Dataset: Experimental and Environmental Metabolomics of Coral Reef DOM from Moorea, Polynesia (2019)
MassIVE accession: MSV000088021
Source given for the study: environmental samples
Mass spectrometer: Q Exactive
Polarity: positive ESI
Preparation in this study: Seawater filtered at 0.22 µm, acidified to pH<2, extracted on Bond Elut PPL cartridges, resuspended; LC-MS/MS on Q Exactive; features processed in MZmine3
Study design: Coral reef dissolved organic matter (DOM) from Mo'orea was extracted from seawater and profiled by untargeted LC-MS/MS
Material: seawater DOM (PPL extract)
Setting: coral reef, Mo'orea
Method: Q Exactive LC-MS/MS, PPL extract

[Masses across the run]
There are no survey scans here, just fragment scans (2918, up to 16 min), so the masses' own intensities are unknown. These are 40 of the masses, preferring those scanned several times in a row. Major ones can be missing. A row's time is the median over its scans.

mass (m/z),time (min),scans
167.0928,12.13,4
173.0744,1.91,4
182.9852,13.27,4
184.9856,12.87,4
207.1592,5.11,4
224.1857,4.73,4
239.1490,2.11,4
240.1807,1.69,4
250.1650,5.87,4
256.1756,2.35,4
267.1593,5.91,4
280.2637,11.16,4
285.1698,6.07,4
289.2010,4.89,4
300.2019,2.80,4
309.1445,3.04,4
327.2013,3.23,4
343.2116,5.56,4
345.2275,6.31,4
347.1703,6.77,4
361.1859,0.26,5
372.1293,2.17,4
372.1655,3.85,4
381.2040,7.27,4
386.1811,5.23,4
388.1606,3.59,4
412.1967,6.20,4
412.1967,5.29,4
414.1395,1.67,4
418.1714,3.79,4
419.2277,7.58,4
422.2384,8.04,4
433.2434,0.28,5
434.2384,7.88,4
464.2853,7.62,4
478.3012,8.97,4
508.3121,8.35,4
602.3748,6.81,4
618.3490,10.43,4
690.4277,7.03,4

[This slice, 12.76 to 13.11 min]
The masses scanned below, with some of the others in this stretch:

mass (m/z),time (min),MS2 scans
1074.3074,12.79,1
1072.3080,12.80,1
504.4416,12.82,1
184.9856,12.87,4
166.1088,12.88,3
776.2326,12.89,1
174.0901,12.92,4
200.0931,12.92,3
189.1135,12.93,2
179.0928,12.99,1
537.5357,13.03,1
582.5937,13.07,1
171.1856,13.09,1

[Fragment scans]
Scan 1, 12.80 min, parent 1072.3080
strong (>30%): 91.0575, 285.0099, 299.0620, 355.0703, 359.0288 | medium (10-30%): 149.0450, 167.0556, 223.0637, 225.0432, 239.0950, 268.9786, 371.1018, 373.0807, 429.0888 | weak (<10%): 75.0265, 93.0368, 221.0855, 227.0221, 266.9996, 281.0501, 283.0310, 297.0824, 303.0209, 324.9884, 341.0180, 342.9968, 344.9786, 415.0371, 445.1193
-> Likely siloxane background ion. Estimated probability 0.95.

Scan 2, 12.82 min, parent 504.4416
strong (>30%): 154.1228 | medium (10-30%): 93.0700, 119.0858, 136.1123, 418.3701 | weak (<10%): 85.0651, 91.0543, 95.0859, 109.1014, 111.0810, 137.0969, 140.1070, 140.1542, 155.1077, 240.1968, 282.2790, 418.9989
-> C32H58NO3+; most likely C32H57NO3 as [M+H]+. No structure assigned. Estimated probability 0.74. Likely class: Fatty Acyls.
Peaks:
  282.2790 C18H36NO+
  240.1968 C14H26NO2+
  154.1228 C9H16NO+
  137.0969 C9H13O+
  136.1123 C9H14N+
  119.0858 C9H11+
  95.0859 C7H11+
  93.0700 C7H9+
  91.0543 C7H7+

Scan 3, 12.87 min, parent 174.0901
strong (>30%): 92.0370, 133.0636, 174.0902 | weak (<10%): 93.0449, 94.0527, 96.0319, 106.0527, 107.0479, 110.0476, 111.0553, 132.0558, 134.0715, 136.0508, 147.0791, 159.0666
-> Neutral losses: HCN to 147.0791. By mass alone: 134.0715 C7H8N3+, 132.0558 C7H6N3+. No formula scored well. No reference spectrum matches.

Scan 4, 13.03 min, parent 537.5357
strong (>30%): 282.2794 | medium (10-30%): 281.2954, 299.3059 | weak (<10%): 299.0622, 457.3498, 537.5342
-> [M+H]+ of C34H68N2O2; probably N-[2-(hexadecanoylamino)ethyl]hexadecanamide, CCCCCCCCCCCCCCCC(=O)NCCNC(=O)CCCCCCCCCCCCCCC or a near isomer. Estimated probability 0.73. Likely class: Fatty Acyls.
Peaks:
  537.5342 C34H69N2O2+ precursor
  299.3059 C18H39N2O+
  282.2794 C18H36NO+
  281.2954 C18H37N2+

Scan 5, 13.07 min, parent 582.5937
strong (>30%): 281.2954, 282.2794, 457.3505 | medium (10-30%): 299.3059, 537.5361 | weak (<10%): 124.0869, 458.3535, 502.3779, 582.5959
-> C36H76N3O2+; most likely C36H72N2O2 as [M+NH4]+. No structure assigned. Estimated probability 0.73.
Peaks:
  582.5959 C36H76N3O2+ precursor
  537.5361 C34H69N2O2+ loss of C2H7N
  299.3059 C18H39N2O+
  282.2794 C18H36NO+
  281.2954 C18H37N2+
  124.0869 C6H10N3+
Structure candidates for C36H72N2O2 [M+NH4]+, most likely first:
  N-[2-(hexadecanoylamino)ethyl]octadecanamide, CCCCCCCCCCCCCCCCCC(=O)NCCNC(=O)CCCCCCCCCCCCCCC, p=0.37
  other, p=0.63

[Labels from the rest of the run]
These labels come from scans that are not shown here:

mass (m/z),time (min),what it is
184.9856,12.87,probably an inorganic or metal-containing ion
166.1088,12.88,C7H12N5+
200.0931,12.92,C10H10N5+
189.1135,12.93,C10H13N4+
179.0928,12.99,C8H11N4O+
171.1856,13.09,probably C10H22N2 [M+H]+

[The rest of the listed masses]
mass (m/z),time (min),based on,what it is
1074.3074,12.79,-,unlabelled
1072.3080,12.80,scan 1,probably a siloxane background ion
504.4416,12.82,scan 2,probably C32H57NO3 [M+H]+
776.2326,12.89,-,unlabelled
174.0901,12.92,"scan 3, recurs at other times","unlabelled (perhaps background, or a peak's tail)"
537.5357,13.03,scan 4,"likely N-[2-(hexadecanoylamino)ethyl]hexadecanamide or an isomer, C34H68N2O2 [M+H]+, usually a lab contaminant"
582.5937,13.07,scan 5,probably C36H72N2O2 [M+NH4]+